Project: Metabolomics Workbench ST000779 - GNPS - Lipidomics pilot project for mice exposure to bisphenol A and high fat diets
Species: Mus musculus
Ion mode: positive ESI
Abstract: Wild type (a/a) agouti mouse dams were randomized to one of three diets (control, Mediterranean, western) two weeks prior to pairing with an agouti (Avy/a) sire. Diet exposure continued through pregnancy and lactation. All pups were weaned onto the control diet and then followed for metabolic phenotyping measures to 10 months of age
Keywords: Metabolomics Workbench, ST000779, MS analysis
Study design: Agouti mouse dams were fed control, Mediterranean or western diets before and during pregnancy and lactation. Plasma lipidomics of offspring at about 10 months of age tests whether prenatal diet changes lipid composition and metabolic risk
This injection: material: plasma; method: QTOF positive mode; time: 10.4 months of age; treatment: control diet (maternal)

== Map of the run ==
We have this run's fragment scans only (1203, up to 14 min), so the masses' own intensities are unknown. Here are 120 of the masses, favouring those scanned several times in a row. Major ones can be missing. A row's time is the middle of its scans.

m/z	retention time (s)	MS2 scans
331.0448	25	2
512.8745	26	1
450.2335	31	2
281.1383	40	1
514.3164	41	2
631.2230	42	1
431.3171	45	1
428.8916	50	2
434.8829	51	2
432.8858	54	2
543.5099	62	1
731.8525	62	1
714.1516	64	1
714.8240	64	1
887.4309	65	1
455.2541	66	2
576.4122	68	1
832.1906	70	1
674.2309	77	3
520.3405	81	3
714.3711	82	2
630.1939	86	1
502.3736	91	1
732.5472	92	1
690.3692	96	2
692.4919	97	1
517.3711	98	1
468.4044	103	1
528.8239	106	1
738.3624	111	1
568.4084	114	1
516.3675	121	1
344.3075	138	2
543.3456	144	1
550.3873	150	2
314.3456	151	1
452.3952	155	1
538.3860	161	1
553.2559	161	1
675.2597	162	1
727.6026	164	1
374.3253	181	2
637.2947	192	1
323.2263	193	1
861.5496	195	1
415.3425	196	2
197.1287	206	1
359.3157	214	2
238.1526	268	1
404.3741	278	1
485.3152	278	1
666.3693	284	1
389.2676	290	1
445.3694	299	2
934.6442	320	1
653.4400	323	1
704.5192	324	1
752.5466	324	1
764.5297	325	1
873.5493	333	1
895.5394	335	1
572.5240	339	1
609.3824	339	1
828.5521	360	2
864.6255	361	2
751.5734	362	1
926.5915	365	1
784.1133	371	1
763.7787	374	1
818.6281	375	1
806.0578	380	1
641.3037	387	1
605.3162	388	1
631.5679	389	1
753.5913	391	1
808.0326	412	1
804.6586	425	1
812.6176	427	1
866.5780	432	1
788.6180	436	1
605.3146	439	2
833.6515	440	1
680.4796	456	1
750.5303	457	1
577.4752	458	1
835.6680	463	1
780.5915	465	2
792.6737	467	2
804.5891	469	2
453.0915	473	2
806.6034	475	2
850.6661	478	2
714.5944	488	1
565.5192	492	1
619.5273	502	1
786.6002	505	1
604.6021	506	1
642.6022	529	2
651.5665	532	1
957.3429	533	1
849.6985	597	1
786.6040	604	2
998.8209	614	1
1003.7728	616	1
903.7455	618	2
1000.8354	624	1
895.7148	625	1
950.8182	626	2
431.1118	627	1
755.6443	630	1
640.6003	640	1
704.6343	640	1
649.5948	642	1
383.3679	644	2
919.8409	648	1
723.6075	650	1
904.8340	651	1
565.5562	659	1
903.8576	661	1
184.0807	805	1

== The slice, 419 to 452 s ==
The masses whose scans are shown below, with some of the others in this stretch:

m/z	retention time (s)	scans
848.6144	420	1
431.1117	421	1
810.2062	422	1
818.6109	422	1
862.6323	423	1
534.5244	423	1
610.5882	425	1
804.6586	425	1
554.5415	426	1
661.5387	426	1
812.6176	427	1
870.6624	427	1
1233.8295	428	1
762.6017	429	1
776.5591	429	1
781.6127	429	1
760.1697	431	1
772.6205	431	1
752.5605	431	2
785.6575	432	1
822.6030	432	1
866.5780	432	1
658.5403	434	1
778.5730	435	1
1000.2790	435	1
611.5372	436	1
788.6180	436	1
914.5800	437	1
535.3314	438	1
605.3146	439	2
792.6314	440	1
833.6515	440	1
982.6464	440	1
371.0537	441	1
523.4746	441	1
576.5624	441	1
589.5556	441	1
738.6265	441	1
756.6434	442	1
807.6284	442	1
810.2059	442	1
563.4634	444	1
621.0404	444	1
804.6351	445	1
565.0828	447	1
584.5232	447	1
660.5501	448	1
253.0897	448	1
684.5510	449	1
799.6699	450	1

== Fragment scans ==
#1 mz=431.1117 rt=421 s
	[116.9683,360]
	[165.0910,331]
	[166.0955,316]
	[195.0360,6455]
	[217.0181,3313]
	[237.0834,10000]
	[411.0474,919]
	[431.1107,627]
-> Tentative formulas, best first: C17H23N2O9S+ 0.22. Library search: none.

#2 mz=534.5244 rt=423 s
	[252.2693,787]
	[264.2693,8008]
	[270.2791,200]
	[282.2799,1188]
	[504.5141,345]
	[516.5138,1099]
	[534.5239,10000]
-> Composition C35H68NO2+; not identified further. Likely class: Sphingolipids.
Peak formulas, by exact mass:
  252.2693: C17H34N+
  264.2693: C18H34N+
  282.2799: C18H36NO+
  504.5141: C34H66NO+ (loss of CH2O)
  516.5138: C35H66NO+ (loss of H2O)
  534.5239: C35H68NO2+ precursor

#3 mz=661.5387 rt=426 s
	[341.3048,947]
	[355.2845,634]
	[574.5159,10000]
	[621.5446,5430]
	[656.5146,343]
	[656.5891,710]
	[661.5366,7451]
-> Likely inorganic or metal-containing ion.

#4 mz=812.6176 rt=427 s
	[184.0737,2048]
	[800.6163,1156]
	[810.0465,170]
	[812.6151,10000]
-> C46H87NO8P+; most likely C46H86NO8P as [M+H]+. No structure assigned. Likely class: Glycerophospholipids.
Peak formulas, by exact mass:
  184.0737: C5H15NO4P+
  812.6151: C46H87NO8P+ precursor

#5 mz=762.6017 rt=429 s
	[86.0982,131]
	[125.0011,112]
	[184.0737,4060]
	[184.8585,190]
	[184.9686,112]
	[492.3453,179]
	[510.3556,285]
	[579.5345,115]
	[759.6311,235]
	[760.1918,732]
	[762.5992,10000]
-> phosphatidylcholine; PC 34:0; C42H84NO8P; [M+H]+. Only the total of carbons and double bonds is known.
Peak formulas, by exact mass:
  184.0737: C5H15NO4P+
  492.3453: C25H51NO6P+
  510.3556: C25H53NO7P+
  762.5992: C42H85NO8P+ precursor

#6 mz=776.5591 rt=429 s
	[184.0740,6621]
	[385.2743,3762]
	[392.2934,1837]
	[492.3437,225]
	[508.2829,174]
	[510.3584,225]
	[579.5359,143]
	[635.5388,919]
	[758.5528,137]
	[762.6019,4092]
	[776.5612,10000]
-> Composition C45H79NO7P+; not identified further. Likely class: Glycerophospholipids.
Peak formulas, by exact mass:
  184.0740: C5H15NO4P+
  392.2934: C20H43NO4P+
  776.5612: C45H79NO7P+ precursor

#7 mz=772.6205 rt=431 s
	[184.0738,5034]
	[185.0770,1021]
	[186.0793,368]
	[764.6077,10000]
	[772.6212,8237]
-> Level 3: PC O-36:2 | C44H86NO7P | [M+H]+.
Peak formulas, by exact mass:
  184.0738: C5H15NO4P+
  772.6212: C44H87NO7P+ precursor

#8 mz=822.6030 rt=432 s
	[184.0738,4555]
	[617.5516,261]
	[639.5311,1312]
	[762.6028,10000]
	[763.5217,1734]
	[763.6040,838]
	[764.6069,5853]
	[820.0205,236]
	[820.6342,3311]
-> Tentative composition C47H85NO8P+.

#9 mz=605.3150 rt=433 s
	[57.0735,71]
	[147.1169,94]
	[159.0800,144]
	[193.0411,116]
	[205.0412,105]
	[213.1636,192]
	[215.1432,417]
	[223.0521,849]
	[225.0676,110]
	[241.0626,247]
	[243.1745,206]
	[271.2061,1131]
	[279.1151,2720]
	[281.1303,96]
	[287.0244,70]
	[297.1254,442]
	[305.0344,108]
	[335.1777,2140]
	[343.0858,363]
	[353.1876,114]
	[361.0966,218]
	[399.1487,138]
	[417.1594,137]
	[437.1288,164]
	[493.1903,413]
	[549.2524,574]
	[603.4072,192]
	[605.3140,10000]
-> [M+H]+ of C33H50O6P2. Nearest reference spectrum Bis (2,4-di-tert-butylphenyl) pentaerythritol diphosphite, CC(C)(C)c1ccc(OP2OCC3(CO2)COP(Oc2ccc(C(C)(C)C)cc2C(C)(C)C)OC3)c(C(C)(C)C)c1; the fit is partial, so an isomer is as likely.
Peak formulas, by exact mass:
  159.0800: C11H11O+
  213.1636: C16H21+
  215.1432: C15H19O+
  223.0521: C11H12O3P+
  243.1745: C17H23O+
  271.2061: C19H27O+
  279.1151: C15H20O3P+
  335.1777: C19H28O3P+
  605.3140: C33H51O6P2+ precursor

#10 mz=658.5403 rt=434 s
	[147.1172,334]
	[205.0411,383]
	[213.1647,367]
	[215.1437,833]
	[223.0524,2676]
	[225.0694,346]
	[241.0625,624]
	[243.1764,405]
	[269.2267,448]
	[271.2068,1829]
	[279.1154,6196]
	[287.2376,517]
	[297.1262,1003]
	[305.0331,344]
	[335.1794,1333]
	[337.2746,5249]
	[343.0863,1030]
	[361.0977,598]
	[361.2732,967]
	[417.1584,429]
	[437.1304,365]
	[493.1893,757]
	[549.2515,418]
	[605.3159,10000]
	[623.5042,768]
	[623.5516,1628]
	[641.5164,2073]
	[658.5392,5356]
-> diacylglycerol; DG 18:2_20:4; C41H68O5; [M+NH4]+.
Peak formulas, by exact mass:
  215.1437: C15H19O+
  269.2267: C20H29+
  271.2068: C19H27O+
  287.2376: C20H31O+
  337.2746: C21H37O3+
  361.2732: C23H37O3+
  623.5042: C41H67O4+ (loss of H2O + NH3)
  641.5164: C41H69O5+ (loss of NH3)
  658.5392: C41H72NO5+ precursor

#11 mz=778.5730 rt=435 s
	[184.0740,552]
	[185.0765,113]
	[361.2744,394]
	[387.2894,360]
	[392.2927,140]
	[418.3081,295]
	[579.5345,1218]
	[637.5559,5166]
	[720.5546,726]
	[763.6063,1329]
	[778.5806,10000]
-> Composition C45H81NO7P+; not identified further. Likely class: Glycerophospholipids.
Peak formulas, by exact mass:
  184.0740: C5H15NO4P+
  361.2744: C23H37O3+
  387.2894: C25H39O3+
  418.3081: C22H45NO4P+
  579.5345: C37H71O4+
  637.5559: C43H73O3+
  778.5806: C45H81NO7P+ precursor

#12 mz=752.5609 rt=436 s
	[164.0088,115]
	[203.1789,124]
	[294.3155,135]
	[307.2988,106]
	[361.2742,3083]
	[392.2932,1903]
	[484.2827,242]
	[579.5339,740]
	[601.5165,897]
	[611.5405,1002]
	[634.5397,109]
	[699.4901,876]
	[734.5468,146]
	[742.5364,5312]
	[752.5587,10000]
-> Composition C43H79NO7P+; not identified further.

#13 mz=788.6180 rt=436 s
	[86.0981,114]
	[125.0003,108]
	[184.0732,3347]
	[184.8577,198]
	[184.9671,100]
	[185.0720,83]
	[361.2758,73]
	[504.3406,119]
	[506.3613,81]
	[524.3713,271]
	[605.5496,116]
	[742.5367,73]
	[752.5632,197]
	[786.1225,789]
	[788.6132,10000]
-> [M+H]+ of PC 36:1, C44H86NO8P (rule-based lipid annotation).
Peak formulas, by exact mass:
  184.0732: C5H15NO4P+
  524.3713: C26H55NO7P+
  788.6132: C44H87NO8P+ precursor

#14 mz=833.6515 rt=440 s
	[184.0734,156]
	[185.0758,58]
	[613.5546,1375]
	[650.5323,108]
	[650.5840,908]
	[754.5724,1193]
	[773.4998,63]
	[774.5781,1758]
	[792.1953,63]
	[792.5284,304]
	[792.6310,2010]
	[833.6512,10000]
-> Probably SM 42:3;O2, C47H91N2O6P, as [M+Na]+. A better scan would help confirm this.
Peak formulas, by exact mass:
  774.5781: C44H82NNaO6P+ (loss of C3H9N)
  792.6310: C47H87NO6P+
  833.6512: C47H91N2NaO6P+ precursor

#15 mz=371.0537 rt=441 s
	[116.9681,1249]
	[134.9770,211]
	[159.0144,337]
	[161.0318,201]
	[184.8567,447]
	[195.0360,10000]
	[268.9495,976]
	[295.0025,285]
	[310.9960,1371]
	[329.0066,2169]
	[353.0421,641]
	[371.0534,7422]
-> Likely metal adduct ion.

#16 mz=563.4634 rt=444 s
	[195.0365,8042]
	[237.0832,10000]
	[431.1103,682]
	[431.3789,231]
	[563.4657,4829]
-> Tentative formulas, best first: C32H68O3PS+ 0.10. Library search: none.

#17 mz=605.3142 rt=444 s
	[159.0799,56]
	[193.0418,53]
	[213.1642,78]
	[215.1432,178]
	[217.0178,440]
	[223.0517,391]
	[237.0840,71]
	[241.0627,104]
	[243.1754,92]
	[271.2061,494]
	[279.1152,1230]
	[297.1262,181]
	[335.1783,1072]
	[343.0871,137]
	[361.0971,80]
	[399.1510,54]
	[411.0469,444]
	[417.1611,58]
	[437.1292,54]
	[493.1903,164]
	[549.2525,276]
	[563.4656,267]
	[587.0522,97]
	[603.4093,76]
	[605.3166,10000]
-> Level 3: C33H50O6P2 | [M+H]+ | Bis (2,4-di-tert-butylphenyl) pentaerythritol diphosphite or isomer | CC(C)(C)c1ccc(OP2OCC3(CO2)COP(Oc2ccc(C(C)(C)C)cc2C(C)(C)C)OC3)c(C(C)(C)C)c1.
Peak formulas, by exact mass:
  159.0799: C11H11O+
  213.1642: C16H21+
  215.1432: C15H19O+
  223.0517: C11H12O3P+
  243.1754: C17H23O+
  271.2061: C19H27O+
  279.1152: C15H20O3P+
  335.1783: C19H28O3P+
  605.3166: C33H51O6P2+ precursor

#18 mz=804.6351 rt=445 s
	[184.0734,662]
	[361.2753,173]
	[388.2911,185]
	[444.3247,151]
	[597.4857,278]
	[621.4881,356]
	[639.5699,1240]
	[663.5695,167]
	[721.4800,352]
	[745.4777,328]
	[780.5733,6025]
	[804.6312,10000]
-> Tentative composition C46H87NNaO8+. This ion alone may not settle the call.

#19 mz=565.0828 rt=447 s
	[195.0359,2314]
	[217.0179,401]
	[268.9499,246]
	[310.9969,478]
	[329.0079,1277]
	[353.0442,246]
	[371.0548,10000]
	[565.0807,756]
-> Tentative formulas, best first: C16H27N2O16P2+ 0.21. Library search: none.

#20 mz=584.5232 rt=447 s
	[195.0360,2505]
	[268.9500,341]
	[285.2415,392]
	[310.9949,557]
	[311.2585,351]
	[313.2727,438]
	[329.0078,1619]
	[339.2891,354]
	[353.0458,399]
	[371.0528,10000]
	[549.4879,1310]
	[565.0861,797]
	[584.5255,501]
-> Tentative composition C35H70NO5+. A better scan would help confirm this. Some main peaks are unassigned, so the spectrum may be mixed.

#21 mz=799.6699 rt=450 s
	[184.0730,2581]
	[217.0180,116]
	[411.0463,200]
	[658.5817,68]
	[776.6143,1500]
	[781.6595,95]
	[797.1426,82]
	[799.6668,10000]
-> Lipid: SM 41:2;O2 (C46H91N2O6P, [M+H]+).
Peak formulas, by exact mass:
  184.0730: C5H15NO4P+
  799.6668: C46H92N2O6P+ precursor

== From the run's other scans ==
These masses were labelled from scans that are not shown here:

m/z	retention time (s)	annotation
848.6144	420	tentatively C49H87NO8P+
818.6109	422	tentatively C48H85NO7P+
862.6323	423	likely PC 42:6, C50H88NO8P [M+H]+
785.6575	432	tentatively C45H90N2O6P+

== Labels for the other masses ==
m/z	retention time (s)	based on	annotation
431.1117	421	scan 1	no label
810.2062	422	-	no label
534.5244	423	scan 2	C35H68NO2+
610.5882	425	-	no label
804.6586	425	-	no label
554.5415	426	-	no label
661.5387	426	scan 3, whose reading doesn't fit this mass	no label
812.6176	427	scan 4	probably C46H86NO8P [M+H]+
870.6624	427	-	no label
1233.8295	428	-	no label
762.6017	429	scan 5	PC 34:0, C42H84NO8P [M+H]+
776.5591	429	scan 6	C45H79NO7P+
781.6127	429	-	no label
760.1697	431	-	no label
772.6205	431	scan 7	PC O-36:2, C44H86NO7P [M+H]+
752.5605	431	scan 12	probably C43H79NO7P+
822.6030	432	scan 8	tentatively C47H85NO8P+
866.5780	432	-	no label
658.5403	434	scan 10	DG 18:2_20:4, C41H68O5 [M+NH4]+
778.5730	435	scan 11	C45H81NO7P+
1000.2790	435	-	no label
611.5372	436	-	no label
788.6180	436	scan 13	PC 36:1, C44H86NO8P [M+H]+
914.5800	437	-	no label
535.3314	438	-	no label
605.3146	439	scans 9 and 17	tentatively Bis (2,4-di-tert-butylphenyl) pentaerythritol diphosphite or an isomer, C33H50O6P2 [M+H]+, usually a lab contaminant
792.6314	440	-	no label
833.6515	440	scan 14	likely SM 42:3;O2, C47H91N2O6P [M+Na]+
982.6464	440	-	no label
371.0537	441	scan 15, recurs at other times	probably a metal adduct ion (perhaps background, or a peak's tail)
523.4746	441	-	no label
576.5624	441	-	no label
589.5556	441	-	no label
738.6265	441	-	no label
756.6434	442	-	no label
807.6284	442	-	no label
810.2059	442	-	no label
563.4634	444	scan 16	no label
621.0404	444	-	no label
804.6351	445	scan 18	tentatively C46H87NNaO8+
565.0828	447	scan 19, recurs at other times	no label (perhaps background, or a peak's tail)
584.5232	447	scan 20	tentatively C35H70NO5+ (the spectrum may be mixed)
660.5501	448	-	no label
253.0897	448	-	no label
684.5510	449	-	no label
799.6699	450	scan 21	SM 41:2;O2, C46H91N2O6P [M+H]+